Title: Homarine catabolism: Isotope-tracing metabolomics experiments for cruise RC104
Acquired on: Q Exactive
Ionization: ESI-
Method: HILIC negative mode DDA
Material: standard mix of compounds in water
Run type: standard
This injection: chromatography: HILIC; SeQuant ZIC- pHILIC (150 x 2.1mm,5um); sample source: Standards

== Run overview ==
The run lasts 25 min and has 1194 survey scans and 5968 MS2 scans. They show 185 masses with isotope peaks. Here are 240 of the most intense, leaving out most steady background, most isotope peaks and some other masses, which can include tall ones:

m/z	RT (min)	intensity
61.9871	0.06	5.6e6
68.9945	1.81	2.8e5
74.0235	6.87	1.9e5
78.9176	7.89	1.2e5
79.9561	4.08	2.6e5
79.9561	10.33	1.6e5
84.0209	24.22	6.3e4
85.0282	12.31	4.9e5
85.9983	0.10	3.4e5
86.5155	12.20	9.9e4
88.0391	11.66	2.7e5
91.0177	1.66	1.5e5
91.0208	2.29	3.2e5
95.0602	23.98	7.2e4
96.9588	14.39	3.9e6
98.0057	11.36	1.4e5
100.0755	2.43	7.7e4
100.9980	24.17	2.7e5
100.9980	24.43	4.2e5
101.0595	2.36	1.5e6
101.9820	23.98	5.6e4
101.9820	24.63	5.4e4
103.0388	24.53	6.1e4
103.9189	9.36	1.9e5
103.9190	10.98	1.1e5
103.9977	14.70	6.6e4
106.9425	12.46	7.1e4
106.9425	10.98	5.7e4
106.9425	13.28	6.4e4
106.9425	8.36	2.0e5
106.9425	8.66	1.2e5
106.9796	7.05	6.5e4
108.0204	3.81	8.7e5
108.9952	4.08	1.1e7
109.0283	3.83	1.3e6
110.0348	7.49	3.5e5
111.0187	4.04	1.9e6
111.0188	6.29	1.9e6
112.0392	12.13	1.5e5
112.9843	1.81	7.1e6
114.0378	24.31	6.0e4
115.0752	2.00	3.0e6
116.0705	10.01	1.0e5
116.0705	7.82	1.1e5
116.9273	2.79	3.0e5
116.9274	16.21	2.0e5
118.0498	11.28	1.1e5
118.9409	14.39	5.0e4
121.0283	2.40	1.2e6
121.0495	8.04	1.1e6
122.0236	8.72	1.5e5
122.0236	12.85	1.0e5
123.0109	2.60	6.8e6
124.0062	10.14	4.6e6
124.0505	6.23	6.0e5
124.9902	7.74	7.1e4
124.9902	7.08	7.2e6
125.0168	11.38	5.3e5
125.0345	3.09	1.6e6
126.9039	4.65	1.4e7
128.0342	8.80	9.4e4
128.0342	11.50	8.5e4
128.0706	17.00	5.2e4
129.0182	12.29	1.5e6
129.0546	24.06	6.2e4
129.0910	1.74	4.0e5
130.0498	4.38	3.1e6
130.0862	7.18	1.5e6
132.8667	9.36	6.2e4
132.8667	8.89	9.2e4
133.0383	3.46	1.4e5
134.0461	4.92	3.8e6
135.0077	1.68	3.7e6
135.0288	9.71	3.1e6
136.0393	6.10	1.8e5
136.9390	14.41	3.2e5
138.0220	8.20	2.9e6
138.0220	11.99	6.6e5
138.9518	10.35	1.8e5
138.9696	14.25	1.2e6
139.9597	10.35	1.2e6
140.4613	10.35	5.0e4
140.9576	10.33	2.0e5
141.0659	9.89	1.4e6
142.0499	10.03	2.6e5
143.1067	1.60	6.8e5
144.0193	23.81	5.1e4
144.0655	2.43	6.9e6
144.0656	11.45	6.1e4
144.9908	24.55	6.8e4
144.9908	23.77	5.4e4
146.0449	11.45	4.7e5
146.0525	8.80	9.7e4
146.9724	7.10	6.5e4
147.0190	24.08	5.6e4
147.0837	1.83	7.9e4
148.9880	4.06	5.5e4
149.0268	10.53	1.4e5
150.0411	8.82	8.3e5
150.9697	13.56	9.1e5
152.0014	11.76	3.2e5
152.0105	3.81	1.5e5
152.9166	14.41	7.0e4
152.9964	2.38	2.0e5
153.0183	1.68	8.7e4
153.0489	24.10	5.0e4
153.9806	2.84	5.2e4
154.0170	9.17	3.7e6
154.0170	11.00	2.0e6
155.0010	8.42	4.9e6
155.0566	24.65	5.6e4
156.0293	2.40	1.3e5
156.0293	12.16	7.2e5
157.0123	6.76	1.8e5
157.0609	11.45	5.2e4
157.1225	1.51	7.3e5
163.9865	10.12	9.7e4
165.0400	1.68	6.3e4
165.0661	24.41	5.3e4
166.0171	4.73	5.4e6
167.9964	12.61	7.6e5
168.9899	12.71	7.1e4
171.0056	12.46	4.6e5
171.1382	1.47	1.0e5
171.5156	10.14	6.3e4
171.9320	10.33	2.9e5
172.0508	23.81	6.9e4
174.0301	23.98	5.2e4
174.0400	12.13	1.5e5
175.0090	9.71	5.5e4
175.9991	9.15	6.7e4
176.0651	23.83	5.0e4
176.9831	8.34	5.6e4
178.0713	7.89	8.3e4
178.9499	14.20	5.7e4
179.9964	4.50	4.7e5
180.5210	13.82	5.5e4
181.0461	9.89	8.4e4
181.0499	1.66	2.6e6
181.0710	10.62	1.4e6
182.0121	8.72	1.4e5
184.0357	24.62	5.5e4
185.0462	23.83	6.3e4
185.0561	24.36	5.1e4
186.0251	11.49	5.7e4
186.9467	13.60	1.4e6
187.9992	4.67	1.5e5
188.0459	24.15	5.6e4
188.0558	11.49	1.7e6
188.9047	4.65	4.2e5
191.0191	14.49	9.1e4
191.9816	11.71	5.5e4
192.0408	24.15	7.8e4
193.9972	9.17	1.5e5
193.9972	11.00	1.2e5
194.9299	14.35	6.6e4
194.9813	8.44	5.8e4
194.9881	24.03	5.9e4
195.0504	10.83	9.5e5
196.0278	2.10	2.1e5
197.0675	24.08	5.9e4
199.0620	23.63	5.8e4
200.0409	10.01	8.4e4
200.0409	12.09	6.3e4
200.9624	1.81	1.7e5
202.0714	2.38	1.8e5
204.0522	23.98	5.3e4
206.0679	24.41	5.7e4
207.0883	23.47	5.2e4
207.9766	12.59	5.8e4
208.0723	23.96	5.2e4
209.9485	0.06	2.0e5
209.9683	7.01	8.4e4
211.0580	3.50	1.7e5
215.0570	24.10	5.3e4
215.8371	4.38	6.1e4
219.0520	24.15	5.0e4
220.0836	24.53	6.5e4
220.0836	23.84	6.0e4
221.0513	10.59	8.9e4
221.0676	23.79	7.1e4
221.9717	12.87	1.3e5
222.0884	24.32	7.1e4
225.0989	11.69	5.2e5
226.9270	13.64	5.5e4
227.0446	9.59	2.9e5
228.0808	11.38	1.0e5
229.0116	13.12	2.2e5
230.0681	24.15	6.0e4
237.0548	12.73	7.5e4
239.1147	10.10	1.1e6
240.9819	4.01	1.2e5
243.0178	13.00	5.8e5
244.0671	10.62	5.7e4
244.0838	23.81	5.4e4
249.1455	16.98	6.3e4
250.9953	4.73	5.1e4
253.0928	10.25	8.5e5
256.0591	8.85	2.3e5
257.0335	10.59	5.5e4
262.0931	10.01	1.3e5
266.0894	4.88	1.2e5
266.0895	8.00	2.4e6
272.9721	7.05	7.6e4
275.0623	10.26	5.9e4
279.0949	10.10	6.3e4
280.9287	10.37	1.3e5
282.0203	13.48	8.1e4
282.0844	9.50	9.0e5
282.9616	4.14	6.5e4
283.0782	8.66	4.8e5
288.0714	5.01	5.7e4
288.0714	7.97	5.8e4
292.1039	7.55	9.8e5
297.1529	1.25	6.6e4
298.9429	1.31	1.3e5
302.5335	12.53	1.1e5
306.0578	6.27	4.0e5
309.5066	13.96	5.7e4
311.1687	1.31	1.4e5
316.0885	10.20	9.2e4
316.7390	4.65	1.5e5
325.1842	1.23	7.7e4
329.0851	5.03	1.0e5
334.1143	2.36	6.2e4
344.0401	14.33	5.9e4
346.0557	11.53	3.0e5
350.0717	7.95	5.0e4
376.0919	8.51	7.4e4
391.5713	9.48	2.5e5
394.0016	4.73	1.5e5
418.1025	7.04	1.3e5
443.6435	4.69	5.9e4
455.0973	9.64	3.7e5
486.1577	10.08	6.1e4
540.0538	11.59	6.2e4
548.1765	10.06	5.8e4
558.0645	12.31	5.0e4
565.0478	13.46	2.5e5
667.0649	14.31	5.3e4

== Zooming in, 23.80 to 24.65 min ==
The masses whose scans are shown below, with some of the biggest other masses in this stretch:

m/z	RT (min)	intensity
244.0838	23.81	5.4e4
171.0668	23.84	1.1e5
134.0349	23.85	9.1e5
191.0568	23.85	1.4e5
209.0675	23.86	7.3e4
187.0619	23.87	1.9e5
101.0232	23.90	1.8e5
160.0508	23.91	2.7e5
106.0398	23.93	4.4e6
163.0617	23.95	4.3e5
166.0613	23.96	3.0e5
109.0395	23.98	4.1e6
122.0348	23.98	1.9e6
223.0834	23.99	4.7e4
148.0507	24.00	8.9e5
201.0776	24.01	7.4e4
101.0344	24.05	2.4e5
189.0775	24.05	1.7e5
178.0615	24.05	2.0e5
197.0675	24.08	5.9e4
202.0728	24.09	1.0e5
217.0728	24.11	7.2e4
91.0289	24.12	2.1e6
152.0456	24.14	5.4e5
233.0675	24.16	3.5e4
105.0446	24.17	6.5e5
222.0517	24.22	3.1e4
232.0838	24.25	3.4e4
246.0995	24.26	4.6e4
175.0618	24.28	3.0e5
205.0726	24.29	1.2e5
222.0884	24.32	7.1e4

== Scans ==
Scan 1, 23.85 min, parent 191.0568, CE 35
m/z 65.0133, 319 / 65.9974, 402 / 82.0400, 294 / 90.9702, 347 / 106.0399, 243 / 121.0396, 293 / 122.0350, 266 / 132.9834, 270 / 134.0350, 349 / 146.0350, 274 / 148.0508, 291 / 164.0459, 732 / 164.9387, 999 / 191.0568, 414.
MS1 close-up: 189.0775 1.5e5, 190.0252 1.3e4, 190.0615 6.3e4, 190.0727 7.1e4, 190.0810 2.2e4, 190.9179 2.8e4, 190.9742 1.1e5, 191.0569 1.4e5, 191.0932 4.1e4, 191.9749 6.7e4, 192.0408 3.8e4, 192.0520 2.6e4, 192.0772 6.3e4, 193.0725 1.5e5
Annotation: Tentative composition C8H7N4O2-. Another ion of the same compound would help confirm this. The spectrum may be mixed.
Annotated peaks: 65.0133 = C3HN2-; 65.9974 = C3NO-; 82.0400 = C3H4N3-; 106.0399 = C5H4N3-; 121.0396 = C6H5N2O-; 122.0350 = C5H4N3O-; 134.0350 = C6H4N3O-; 146.0350 = C7H4N3O-; 148.0508 = C7H6N3O-; 191.0568 = precursor

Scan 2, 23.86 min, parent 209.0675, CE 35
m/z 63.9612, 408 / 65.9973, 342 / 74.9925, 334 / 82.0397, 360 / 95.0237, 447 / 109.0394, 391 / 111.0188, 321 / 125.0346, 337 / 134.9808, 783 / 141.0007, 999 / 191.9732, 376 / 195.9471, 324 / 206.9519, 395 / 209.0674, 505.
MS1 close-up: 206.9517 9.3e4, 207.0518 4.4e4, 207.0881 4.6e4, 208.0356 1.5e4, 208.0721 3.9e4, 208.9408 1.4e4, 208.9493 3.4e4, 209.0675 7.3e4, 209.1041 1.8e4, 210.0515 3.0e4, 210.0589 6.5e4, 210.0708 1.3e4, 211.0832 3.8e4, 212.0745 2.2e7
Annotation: Low-mass fragments fit 125.0346 C5H5N2O2-, 111.0188 C4H3N2O2-, 109.0394 C5H5N2O-, 95.0237 C4H3N2O-, 82.0397 C3H4N3-. No formula scored well. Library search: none.

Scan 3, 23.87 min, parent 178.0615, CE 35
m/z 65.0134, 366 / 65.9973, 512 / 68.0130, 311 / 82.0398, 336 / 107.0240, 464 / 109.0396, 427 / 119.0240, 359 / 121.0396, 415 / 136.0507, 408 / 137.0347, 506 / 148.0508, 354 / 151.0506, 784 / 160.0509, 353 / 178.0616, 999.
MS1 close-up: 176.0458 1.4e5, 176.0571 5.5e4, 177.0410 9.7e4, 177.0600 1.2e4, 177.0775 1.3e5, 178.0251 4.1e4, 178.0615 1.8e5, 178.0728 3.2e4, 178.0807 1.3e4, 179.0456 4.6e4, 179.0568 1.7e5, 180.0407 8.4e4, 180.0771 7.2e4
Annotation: Tentative composition C8H8N3O2-.
Annotated peaks: 65.0134 = C3HN2-; 65.9973 = C3NO-; 68.0130 = C3H2NO-; 82.0398 = C3H4N3-; 107.0240 = C5H3N2O-; 109.0396 = C5H5N2O-; 121.0396 = C6H5N2O-; 136.0507 = C6H6N3O-; 137.0347 = C6H5N2O2-; 148.0508 = C7H6N3O-; 151.0506 = C7H7N2O2-; 160.0509 = C8H6N3O-; 178.0616 = precursor

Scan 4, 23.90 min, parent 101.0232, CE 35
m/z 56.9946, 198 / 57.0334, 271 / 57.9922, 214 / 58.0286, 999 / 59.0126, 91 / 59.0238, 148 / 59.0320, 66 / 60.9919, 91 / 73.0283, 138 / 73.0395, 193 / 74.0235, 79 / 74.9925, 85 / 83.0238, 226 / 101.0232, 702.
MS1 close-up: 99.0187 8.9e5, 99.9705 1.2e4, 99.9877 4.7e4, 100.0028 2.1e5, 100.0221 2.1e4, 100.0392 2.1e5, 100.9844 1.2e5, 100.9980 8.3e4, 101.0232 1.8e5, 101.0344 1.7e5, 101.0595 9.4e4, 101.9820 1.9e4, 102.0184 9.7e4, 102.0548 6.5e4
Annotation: The ion is C4H5O3-. The spectrum may be mixed.

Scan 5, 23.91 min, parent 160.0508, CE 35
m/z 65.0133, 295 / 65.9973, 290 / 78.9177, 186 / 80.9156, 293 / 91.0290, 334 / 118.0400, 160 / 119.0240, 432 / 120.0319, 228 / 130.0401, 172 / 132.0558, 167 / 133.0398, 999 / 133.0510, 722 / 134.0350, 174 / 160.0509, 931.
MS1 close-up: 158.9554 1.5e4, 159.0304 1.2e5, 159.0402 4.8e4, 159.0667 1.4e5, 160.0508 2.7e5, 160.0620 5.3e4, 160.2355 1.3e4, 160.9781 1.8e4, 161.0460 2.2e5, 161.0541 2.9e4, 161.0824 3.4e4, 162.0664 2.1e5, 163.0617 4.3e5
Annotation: Neutral losses: C2H2O to 118.0400. Low-mass fragments fit 130.0401 C7H4N3-, 118.0400 C6H4N3-, 91.0290 C5H3N2-. No formula scored well. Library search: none.

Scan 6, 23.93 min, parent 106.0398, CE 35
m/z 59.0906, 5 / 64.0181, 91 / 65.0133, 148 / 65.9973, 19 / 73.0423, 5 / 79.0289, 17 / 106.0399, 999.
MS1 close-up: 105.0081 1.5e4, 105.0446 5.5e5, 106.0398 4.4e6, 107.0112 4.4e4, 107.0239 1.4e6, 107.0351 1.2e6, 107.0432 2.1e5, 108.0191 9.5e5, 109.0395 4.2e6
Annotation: Neutral losses: HCN to 79.0289. Low-mass fragments fit 79.0289 C4H3N2-, 64.0181 C4H2N-. No formula scored well. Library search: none.

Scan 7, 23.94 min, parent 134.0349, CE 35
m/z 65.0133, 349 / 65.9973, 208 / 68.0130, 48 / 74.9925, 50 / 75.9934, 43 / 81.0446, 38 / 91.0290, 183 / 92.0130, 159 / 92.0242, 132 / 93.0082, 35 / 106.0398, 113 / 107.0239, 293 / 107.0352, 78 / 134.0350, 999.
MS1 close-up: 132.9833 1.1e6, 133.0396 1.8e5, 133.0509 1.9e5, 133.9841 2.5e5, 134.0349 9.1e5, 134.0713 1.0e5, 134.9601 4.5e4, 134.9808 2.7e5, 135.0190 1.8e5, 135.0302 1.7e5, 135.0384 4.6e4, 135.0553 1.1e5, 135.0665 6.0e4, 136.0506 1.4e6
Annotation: Neutral losses: HCN to 107.0239, CO to 106.0398, C2H2O to 92.0242, HNCO to 91.0290. Low-mass fragments fit 106.0398 C5H4N3-, 92.0242 C4H2N3-, 91.0290 C5H3N2-. No formula scored well. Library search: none.

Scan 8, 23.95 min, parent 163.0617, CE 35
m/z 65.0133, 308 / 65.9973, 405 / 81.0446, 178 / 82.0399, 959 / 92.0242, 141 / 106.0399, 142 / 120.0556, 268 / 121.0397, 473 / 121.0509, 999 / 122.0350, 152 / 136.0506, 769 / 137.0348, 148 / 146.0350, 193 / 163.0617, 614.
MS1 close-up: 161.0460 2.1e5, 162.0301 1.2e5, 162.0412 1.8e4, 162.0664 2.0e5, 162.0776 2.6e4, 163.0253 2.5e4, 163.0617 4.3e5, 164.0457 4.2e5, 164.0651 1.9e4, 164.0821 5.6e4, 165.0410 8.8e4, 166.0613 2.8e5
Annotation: Neutral losses: C2H2O to 121.0509, HNCO to 120.0556. Low-mass fragments fit 122.0350 C5H4N3O-, 121.0509 C5H5N4-, 120.0556 C6H6N3-, 106.0399 C5H4N3-, 92.0242 C4H2N3-, 82.0399 C3H4N3-, 81.0446 C4H5N2-. No formula scored well. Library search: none.

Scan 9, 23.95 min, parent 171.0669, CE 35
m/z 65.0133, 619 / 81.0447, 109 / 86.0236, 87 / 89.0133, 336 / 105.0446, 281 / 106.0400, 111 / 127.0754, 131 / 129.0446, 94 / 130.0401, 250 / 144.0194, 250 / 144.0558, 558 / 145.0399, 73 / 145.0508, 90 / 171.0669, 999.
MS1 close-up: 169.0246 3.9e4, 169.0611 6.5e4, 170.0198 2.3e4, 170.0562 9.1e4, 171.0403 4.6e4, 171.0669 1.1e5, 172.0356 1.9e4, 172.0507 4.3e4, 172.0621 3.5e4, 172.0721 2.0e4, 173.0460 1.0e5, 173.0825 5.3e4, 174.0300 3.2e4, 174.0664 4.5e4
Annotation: Tentative composition C9H7N4-. This spectrum alone may not be enough to confirm it.
Possible structures for C9H8N4 [M-H]- (probability): 2-(2-phenylhydrazinyl)propanedinitrile, N#CC(C#N)NNc1ccccc1, p=0.11; CC(CC(C#N)C#N)C(C#N)C#N (in silico), p=0.04; 2-ethylpropane-1,1,3,3-tetracarbonitrile, CCC(C(C#N)C#N)C(C#N)C#N, p=0.03; not listed, p=0.82
Annotated peaks: 65.0133 = C3HN2-; 105.0446 = C6H5N2-; 106.0400 = C5H4N3-; 129.0446 = C8H5N2-; 130.0401 = C7H4N3-; 144.0558 = C8H6N3-; 145.0508 = C7H5N4-; 171.0669 = precursor

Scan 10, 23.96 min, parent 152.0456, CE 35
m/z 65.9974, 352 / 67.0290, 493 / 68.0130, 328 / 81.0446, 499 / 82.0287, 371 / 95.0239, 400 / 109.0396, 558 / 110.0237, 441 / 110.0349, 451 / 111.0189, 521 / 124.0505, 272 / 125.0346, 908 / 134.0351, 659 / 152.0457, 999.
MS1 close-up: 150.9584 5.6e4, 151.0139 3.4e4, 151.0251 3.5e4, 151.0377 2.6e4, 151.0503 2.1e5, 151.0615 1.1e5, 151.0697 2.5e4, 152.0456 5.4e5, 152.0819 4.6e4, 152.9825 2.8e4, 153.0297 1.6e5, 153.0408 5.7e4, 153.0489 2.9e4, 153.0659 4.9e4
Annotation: Tentative composition C6H6N3O2-.
Annotated peaks: 65.9974 = C3NO-; 67.0290 = C3H3N2-; 68.0130 = C3H2NO-; 81.0446 = C4H5N2-; 82.0287 = C4H4NO-; 95.0239 = C4H3N2O-; 109.0396 = C5H5N2O-; 110.0237 = C5H4NO2-; 110.0349 = C4H4N3O-; 111.0189 = C4H3N2O2-; 124.0505 = C5H6N3O-; 125.0346 = C5H5N2O2-; 134.0351 = C6H4N3O-; 152.0457 = precursor

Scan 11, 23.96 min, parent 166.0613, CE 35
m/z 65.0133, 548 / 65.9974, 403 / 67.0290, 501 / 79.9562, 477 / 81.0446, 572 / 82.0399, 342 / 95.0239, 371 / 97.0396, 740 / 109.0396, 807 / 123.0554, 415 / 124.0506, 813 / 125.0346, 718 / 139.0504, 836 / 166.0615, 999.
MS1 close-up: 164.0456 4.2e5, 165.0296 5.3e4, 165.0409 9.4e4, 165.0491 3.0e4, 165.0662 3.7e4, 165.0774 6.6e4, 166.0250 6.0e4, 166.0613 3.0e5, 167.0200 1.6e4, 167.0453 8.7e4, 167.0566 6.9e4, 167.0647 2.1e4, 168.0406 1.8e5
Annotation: Neutral losses: C2H2O to 124.0506, HNCO to 123.0554. Low-mass fragments fit 139.0504 C6H7N2O2-, 125.0346 C5H5N2O2-, 124.0506 C5H6N3O-, 123.0554 C6H7N2O-, 109.0396 C5H5N2O-, 97.0396 C4H5N2O-, 95.0239 C4H3N2O-, 82.0399 C3H4N3-, 81.0446 C4H5N2-, 67.0290 C3H3N2-. No formula scored well. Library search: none.

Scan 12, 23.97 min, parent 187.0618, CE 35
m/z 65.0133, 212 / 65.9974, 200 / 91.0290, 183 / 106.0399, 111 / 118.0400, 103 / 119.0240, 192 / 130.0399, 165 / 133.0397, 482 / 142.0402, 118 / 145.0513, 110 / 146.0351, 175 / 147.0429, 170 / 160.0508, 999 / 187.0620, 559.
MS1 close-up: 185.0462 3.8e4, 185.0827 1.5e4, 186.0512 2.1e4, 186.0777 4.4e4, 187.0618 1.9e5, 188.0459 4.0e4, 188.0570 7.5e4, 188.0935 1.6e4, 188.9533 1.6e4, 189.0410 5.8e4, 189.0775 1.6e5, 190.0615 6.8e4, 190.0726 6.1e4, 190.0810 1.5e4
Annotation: Low-mass fragments fit 130.0399 C7H4N3-, 118.0400 C6H4N3-, 106.0399 C5H4N3-, 91.0290 C5H3N2-. No formula scored well. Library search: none.

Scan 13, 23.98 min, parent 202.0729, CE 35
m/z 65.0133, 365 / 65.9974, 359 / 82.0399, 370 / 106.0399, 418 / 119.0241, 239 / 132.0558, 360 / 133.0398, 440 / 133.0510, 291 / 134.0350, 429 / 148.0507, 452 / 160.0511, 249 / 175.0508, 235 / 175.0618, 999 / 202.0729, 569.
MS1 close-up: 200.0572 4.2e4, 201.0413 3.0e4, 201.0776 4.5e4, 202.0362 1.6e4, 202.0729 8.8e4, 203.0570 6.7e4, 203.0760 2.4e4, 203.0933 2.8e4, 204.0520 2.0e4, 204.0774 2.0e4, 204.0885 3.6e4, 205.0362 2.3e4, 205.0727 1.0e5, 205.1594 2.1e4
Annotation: Low-mass fragments fit 106.0399 C5H4N3-, 82.0399 C3H4N3-. No formula scored well. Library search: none.

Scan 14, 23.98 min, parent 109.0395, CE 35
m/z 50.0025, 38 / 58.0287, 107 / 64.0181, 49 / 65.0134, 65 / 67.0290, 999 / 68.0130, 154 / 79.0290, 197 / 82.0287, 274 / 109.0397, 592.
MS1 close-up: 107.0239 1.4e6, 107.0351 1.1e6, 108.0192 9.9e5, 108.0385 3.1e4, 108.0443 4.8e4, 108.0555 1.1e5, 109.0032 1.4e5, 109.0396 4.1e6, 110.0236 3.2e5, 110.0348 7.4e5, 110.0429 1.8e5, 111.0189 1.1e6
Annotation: Neutral losses: HCN to 82.0287, CH2O to 79.0290, C2H2O to 67.0290. Low-mass fragments fit 82.0287 C4H4NO-, 79.0290 C4H3N2-, 68.0130 C3H2NO-, 67.0290 C3H3N2-. No formula scored well. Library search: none.

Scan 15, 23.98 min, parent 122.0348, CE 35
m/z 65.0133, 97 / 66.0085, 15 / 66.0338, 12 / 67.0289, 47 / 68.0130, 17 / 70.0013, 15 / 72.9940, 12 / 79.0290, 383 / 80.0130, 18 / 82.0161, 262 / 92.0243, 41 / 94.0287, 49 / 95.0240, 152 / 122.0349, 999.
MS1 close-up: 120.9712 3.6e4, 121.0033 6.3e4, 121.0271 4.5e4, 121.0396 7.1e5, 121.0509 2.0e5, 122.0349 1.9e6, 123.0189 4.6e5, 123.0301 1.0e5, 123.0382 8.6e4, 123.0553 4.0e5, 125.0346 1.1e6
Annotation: Neutral losses: HCN to 95.0240, CH2O to 92.0243, HNCO to 79.0290. Low-mass fragments fit 95.0240 C4H3N2O-, 94.0287 C5H4NO-, 92.0243 C4H2N3-, 79.0290 C4H3N2-, 67.0289 C3H3N2-. No formula scored well. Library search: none.

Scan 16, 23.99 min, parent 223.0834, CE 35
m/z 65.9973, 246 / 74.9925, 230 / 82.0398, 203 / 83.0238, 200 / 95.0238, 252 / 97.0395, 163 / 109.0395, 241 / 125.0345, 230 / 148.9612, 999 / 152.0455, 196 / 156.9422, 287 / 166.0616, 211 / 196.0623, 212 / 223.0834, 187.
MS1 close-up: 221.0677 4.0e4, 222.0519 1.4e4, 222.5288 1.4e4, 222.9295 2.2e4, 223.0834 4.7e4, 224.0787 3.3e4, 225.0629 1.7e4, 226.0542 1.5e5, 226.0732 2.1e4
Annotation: Tentative composition C9H11N4O3-.
Annotated peaks: 65.9973 = C3NO-; 82.0398 = C3H4N3-; 83.0238 = C3H3N2O-; 95.0238 = C4H3N2O-; 97.0395 = C4H5N2O-; 109.0395 = C5H5N2O-; 125.0345 = C5H5N2O2-; 152.0455 = C6H6N3O2-; 223.0834 = precursor

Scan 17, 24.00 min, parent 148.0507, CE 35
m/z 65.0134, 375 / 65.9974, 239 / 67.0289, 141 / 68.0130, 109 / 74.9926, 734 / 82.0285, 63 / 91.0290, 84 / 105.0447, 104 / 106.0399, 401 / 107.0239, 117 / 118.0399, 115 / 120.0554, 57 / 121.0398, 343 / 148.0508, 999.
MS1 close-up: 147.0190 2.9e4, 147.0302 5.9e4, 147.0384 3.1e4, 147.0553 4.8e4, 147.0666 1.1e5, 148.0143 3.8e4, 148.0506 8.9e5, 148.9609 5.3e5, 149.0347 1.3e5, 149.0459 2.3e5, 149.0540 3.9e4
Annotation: Neutral losses: HCN to 121.0398, CH2O to 118.0399, C2H2O to 106.0399, HNCO to 105.0447. Low-mass fragments fit 120.0554 C6H6N3-, 118.0399 C6H4N3-, 106.0399 C5H4N3-, 105.0447 C6H5N2-, 91.0290 C5H3N2-, 68.0130 C3H2NO-, 67.0289 C3H3N2-. No formula scored well. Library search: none.

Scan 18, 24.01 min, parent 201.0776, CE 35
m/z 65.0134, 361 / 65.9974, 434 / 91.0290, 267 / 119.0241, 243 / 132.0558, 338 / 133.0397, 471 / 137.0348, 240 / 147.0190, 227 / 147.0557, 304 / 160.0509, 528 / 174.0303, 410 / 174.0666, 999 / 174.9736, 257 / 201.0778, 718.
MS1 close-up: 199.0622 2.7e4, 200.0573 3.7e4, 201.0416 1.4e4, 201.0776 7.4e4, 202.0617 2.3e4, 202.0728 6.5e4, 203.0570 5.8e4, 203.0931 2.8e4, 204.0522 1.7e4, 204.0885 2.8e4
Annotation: Low-mass fragments fit 91.0290 C5H3N2-. No formula scored well. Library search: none.

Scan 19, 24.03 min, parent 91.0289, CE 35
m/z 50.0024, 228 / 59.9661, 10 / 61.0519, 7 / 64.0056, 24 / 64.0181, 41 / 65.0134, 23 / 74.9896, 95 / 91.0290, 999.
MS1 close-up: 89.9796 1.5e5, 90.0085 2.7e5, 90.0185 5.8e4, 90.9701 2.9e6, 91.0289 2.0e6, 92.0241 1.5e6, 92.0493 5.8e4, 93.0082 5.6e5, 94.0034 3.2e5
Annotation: Low-mass fragments fit 64.0181 C4H2N-. No formula scored well. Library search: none. The spectrum may be mixed.

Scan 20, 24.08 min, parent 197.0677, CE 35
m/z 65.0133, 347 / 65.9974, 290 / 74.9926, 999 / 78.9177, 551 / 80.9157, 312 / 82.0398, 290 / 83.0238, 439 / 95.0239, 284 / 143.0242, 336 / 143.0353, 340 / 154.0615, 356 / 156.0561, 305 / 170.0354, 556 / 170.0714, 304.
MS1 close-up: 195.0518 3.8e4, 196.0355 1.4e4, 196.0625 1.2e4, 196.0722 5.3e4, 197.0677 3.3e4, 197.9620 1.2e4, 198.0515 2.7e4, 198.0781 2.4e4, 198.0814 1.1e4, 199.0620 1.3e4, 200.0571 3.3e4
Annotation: Neutral losses: 3 H2O to 143.0353. Low-mass fragments fit 95.0239 C4H3N2O-, 83.0238 C3H3N2O-, 82.0398 C3H4N3-. No formula scored well. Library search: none.

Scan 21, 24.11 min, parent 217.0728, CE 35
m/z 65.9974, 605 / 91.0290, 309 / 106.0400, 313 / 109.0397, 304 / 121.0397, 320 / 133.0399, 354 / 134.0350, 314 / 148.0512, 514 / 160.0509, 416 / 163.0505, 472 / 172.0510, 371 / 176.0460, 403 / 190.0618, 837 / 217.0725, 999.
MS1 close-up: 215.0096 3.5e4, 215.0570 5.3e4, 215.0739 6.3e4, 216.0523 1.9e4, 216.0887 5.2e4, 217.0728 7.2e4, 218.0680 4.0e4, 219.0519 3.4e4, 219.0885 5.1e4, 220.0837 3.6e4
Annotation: Low-mass fragments fit 109.0397 C5H5N2O-, 106.0400 C5H4N3-, 91.0290 C5H3N2-. No formula scored well. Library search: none.

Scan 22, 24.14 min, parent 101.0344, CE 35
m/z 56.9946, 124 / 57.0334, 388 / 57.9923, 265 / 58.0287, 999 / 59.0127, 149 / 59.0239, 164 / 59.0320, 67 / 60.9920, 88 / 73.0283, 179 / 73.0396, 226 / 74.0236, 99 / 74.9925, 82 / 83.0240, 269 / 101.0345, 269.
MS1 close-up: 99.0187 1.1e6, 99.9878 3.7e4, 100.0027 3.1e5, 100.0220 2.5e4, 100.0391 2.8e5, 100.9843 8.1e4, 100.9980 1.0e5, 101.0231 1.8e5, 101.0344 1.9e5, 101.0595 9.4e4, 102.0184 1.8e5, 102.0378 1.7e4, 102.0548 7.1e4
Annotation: Neutral losses: HNCO to 58.0287. Low-mass fragments fit 83.0240 C3H3N2O-, 74.0236 C2H4NO2-, 73.0396 C2H5N2O-, 73.0283 C3H5O2-, 59.0127 C2H3O2-, 58.0287 C2H4NO-, 57.0334 C3H5O-. No formula scored well. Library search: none. The spectrum may be mixed.

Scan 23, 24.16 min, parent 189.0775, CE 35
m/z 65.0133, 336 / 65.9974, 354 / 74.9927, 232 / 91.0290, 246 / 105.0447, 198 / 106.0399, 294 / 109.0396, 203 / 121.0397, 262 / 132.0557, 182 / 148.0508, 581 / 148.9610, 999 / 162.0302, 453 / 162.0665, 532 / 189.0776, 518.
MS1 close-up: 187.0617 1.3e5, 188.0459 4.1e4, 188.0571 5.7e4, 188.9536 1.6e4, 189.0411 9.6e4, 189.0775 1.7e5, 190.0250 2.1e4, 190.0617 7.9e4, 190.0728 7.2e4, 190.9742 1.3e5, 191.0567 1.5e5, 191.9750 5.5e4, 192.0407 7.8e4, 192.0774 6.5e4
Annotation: Low-mass fragments fit 132.0557 C7H6N3-, 109.0396 C5H5N2O-, 106.0399 C5H4N3-, 105.0447 C6H5N2-, 91.0290 C5H3N2-. No formula scored well. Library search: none.

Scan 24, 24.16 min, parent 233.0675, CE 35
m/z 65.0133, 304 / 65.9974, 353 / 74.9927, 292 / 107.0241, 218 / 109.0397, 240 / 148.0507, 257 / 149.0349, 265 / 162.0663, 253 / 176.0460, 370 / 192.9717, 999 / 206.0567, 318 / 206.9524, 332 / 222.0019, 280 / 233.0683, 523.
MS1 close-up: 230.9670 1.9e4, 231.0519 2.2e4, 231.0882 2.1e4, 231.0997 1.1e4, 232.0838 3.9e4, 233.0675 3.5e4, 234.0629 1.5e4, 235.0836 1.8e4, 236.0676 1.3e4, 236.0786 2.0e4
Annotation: Low-mass fragments fit 109.0397 C5H5N2O-. No formula scored well. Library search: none.

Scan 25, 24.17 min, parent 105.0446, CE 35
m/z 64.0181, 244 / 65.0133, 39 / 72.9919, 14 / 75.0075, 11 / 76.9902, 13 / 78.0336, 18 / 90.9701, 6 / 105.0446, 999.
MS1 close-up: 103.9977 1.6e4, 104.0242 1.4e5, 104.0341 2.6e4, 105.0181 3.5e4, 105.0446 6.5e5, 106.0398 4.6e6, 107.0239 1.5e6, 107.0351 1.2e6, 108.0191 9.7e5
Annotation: Low-mass fragments fit 78.0336 C5H4N-, 64.0181 C4H2N-. No formula scored well. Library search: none.

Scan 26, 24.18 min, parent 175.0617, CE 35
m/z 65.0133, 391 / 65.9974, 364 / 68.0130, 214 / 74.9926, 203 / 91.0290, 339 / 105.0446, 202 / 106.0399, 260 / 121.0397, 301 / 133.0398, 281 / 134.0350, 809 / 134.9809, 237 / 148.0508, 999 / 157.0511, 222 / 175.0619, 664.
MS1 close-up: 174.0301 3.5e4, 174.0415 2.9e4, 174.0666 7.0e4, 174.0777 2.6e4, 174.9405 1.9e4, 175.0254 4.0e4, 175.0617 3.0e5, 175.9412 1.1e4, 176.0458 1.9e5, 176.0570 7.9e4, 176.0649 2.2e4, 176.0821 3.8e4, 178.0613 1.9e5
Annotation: Low-mass fragments fit 106.0399 C5H4N3-, 105.0446 C6H5N2-, 91.0290 C5H3N2-, 68.0130 C3H2NO-. No formula scored well. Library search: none.

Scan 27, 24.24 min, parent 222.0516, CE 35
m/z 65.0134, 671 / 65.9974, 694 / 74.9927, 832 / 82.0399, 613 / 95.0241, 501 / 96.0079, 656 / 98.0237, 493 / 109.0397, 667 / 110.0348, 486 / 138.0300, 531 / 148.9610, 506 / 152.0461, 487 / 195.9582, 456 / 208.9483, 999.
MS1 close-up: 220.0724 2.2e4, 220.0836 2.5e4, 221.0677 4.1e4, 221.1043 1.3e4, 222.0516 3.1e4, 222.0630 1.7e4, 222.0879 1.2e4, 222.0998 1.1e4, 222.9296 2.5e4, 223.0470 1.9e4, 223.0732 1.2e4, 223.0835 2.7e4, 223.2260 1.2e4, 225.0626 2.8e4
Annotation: Low-mass fragments fit 110.0348 C4H4N3O-, 109.0397 C5H5N2O-, 98.0237 C4H4NO2-, 96.0079 C4H2NO2-, 95.0241 C4H3N2O-, 82.0399 C3H4N3-. No formula scored well. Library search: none. The spectrum may be mixed.

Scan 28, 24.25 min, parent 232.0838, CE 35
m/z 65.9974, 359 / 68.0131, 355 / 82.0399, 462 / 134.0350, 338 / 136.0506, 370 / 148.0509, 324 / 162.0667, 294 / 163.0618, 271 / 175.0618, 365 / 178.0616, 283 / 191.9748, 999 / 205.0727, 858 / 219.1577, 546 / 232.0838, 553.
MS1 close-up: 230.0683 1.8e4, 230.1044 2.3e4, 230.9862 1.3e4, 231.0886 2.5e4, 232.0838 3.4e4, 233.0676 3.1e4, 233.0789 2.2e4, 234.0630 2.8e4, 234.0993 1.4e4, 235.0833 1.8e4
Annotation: Low-mass fragments fit 82.0399 C3H4N3-, 68.0131 C3H2NO-. No formula scored well. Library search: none.

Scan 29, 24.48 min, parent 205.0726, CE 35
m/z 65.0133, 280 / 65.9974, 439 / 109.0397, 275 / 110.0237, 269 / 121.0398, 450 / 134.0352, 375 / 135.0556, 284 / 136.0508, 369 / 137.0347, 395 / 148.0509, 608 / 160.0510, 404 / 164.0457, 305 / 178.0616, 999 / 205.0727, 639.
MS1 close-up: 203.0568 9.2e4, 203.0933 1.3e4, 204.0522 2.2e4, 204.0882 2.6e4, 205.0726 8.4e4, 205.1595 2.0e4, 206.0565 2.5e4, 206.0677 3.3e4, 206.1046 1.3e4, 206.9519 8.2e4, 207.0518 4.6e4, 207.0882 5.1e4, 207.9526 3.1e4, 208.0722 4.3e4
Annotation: Tentative composition C9H9N4O2-. May be an in-source fragment.
Annotated peaks: 65.0133 = C3HN2-; 65.9974 = C3NO-; 109.0397 = C5H5N2O-; 110.0237 = C5H4NO2-; 121.0398 = C6H5N2O-; 134.0352 = C6H4N3O-; 135.0556 = C7H7N2O-; 136.0508 = C6H6N3O-; 137.0347 = C6H5N2O2-; 148.0509 = C7H6N3O-; 164.0457 = C7H6N3O2-; 205.0727 = precursor

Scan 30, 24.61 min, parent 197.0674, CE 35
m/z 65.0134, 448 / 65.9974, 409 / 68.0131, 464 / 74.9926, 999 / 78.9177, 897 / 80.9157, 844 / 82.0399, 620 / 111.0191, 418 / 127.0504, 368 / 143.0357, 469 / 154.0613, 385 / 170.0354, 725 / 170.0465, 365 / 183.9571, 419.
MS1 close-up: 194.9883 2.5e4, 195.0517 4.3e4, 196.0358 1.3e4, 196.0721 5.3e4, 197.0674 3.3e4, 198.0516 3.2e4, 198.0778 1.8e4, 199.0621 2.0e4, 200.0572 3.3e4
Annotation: Low-mass fragments fit 127.0504 C5H7N2O2-, 111.0191 C4H3N2O2-, 82.0399 C3H4N3-, 68.0131 C3H2NO-. No formula scored well. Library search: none.

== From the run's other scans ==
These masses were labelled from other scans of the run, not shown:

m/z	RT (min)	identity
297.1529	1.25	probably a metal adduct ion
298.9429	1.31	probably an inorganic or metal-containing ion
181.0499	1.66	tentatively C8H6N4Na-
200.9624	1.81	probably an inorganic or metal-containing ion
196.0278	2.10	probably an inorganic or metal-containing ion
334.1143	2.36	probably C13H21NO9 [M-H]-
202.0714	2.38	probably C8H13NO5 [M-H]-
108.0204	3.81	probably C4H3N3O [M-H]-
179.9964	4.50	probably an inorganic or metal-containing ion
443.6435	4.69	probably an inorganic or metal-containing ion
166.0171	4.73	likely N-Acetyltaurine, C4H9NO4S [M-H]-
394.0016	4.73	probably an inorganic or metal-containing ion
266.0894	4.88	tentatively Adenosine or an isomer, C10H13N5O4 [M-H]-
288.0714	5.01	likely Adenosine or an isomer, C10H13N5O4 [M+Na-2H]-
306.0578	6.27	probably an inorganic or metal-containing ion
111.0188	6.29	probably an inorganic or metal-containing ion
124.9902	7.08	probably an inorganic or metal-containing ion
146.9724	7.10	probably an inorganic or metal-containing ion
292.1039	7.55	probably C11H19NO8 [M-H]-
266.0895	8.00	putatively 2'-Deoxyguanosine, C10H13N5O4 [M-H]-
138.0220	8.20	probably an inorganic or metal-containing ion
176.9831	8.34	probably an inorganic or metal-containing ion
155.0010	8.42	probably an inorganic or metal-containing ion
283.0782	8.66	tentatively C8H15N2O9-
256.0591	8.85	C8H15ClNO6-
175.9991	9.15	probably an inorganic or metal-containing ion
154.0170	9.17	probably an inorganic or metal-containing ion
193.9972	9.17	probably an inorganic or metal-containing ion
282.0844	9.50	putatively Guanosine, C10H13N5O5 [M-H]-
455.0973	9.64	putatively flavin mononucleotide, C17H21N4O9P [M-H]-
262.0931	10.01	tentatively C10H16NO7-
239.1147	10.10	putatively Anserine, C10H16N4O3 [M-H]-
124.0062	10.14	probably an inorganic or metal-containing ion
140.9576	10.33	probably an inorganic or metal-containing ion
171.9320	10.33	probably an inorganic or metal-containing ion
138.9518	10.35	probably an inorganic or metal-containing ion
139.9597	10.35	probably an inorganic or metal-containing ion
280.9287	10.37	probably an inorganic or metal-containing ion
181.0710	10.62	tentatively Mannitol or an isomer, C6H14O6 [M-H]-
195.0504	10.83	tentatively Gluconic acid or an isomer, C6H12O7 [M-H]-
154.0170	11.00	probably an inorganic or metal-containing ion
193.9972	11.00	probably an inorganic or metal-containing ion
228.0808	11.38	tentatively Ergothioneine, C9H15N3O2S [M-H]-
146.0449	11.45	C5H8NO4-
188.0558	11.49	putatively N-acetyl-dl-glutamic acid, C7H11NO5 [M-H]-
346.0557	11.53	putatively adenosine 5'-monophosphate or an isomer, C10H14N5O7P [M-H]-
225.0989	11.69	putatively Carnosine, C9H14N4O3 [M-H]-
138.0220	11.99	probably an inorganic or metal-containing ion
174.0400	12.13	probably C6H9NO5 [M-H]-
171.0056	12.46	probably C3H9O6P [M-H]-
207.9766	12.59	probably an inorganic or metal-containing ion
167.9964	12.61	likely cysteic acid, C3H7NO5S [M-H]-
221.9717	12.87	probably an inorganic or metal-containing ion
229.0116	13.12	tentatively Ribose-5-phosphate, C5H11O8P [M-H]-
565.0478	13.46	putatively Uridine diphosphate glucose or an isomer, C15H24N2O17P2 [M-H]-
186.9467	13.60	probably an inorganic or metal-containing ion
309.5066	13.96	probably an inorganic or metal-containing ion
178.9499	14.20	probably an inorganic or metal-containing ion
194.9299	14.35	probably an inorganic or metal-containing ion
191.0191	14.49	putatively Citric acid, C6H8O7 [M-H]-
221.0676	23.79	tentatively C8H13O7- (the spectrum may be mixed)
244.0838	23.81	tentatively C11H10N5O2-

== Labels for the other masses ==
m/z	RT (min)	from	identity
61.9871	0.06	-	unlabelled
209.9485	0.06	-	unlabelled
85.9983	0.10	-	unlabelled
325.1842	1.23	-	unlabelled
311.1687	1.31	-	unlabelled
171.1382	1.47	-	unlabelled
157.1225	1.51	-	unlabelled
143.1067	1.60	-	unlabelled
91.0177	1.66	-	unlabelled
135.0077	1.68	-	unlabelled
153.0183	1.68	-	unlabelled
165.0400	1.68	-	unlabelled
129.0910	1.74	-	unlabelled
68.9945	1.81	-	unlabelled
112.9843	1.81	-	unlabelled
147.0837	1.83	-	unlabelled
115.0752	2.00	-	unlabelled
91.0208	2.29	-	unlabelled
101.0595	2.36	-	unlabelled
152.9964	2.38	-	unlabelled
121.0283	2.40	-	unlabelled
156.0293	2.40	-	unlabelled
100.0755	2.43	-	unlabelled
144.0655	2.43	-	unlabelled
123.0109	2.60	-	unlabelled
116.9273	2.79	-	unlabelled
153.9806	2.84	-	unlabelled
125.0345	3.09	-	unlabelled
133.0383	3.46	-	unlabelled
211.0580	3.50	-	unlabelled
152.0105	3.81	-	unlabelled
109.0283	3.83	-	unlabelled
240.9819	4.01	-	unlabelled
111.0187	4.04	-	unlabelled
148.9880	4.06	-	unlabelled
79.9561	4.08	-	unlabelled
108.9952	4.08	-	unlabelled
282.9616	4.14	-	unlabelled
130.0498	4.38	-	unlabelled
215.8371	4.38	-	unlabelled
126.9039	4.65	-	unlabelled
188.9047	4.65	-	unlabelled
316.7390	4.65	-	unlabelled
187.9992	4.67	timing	probably [M+Na-2H]- of the molecule that gives 166.0171 (likely N-Acetyltaurine)
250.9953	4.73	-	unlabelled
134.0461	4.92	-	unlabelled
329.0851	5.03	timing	probably [M+NO3]- of the molecule that gives 288.0714 (likely Adenosine or an isomer)
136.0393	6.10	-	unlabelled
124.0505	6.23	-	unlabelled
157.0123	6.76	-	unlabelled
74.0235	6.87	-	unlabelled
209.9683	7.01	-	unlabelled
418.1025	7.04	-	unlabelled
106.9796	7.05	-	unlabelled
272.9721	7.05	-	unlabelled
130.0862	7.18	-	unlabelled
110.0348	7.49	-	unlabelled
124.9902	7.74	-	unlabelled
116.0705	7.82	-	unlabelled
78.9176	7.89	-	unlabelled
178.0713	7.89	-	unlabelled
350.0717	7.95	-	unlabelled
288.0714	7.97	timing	probably [M+Na-2H]- of the molecule that gives 266.0895 (putatively 2'-Deoxyguanosine)
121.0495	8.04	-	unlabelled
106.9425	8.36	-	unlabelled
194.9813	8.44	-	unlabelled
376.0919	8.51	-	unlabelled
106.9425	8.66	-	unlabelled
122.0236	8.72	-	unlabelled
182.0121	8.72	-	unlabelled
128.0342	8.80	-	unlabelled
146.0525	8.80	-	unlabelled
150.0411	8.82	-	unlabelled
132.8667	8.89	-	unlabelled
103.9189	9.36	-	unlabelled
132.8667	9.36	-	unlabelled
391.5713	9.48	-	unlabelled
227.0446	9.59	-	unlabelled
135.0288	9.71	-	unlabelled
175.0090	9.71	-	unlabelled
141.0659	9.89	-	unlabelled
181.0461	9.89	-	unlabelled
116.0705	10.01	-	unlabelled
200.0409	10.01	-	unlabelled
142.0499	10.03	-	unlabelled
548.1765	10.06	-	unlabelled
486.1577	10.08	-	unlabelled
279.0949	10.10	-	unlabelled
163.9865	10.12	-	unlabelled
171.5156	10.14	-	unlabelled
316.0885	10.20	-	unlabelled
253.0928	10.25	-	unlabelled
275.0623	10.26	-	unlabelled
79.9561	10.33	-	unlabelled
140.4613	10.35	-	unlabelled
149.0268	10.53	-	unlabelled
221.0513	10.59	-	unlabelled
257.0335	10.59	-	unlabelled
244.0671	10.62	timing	probably [M+NO3]- of the molecule that gives 181.0710 (tentatively Mannitol or an isomer)
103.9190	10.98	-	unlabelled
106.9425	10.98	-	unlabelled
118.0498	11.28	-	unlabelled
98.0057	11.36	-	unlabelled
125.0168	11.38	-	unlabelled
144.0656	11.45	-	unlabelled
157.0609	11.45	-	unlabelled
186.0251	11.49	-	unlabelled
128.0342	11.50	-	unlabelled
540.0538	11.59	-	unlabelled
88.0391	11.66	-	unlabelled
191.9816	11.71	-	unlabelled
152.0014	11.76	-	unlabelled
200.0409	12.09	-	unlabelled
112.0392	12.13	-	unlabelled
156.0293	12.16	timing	probably [M-H-H2O]- of the molecule that gives 174.0400 (C6H9NO5)
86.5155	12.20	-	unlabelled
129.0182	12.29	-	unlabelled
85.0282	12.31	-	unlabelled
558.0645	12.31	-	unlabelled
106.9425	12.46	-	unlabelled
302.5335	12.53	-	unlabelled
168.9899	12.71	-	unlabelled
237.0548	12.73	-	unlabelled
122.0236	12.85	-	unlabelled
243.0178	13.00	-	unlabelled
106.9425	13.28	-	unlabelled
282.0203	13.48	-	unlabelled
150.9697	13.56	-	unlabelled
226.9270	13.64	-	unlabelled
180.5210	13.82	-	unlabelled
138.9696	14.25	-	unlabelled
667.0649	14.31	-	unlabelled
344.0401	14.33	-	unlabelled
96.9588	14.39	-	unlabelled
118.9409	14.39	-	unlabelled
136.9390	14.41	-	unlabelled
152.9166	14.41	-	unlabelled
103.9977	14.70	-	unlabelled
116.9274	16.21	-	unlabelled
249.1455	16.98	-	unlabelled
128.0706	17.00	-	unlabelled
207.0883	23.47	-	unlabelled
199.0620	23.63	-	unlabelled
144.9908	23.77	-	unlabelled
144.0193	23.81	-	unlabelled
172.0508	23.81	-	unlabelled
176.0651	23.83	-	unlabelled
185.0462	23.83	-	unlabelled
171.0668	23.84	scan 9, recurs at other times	tentatively C9H7N4- (perhaps background, or a peak's tail)
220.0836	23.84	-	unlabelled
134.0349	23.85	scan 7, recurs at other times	unlabelled (perhaps background, or a peak's tail)
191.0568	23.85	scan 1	tentatively C8H7N4O2- (the spectrum may be mixed)
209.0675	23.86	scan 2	unlabelled
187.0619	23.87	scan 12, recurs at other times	unlabelled (perhaps background, or a peak's tail)
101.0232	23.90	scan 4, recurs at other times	probably C4H5O3- (the spectrum may be mixed) (perhaps background, or a peak's tail)
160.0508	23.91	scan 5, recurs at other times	unlabelled (perhaps background, or a peak's tail)
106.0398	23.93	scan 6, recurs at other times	unlabelled (perhaps background, or a peak's tail)
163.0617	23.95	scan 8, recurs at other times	unlabelled (perhaps background, or a peak's tail)
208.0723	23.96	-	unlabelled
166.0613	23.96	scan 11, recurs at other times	unlabelled (perhaps background, or a peak's tail)
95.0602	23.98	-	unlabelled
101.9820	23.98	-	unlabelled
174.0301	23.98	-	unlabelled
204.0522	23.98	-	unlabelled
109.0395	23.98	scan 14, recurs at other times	unlabelled (perhaps background, or a peak's tail)
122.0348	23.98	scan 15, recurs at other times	unlabelled (perhaps background, or a peak's tail)
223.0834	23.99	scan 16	tentatively C9H11N4O3-
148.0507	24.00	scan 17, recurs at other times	unlabelled (perhaps background, or a peak's tail)
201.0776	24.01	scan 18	unlabelled
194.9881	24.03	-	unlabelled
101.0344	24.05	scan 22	unlabelled
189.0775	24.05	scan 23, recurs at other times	unlabelled (perhaps background, or a peak's tail)
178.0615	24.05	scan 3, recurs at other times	tentatively C8H8N3O2- (perhaps background, or a peak's tail)
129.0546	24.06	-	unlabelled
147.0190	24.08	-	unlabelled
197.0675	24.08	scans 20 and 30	unlabelled
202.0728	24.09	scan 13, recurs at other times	unlabelled (perhaps background, or a peak's tail)
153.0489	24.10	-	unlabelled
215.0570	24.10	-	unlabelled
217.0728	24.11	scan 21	unlabelled
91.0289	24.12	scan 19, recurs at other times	unlabelled (perhaps background, or a peak's tail)
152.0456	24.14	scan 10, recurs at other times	tentatively C6H6N3O2- (perhaps background, or a peak's tail)
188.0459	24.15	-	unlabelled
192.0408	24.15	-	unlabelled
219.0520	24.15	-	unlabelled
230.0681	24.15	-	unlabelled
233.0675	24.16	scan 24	unlabelled
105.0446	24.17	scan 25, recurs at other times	unlabelled (perhaps background, or a peak's tail)
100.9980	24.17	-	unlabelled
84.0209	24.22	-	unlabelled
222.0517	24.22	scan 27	unlabelled
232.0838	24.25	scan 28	unlabelled
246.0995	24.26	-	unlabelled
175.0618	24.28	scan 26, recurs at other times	unlabelled (perhaps background, or a peak's tail)
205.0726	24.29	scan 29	tentatively C9H9N4O2-
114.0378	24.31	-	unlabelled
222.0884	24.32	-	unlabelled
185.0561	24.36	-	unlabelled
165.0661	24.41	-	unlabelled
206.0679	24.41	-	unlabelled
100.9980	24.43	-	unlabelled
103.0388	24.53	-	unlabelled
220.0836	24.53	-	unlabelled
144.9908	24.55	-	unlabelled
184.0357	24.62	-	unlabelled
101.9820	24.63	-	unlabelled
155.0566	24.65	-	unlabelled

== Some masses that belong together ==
- At 4.73 min, 2 masses probably come from one molecule, likely N-Acetyltaurine (C4H9NO4S): 166.0171 [M-H]- and 187.9992 [M+Na-2H]-.
- At 5.01 min, 2 masses probably come from one molecule, likely Adenosine or an isomer (C10H13N5O4): 288.0714 [M+Na-2H]- and 329.0851 [M+NO3]-.
- At 8.00 min, 2 masses probably come from one molecule, putatively 2'-Deoxyguanosine (C10H13N5O4): 266.0895 [M-H]- and 288.0714 [M+Na-2H]-.
- At 10.62 min, 2 masses probably come from one molecule, tentatively Mannitol or an isomer (C6H14O6): 181.0710 [M-H]- and 244.0671 [M+NO3]-.
- At 12.13 min, 2 masses probably come from one molecule, C6H9NO5: 174.0400 [M-H]- and 156.0293 [M-H-H2O]-.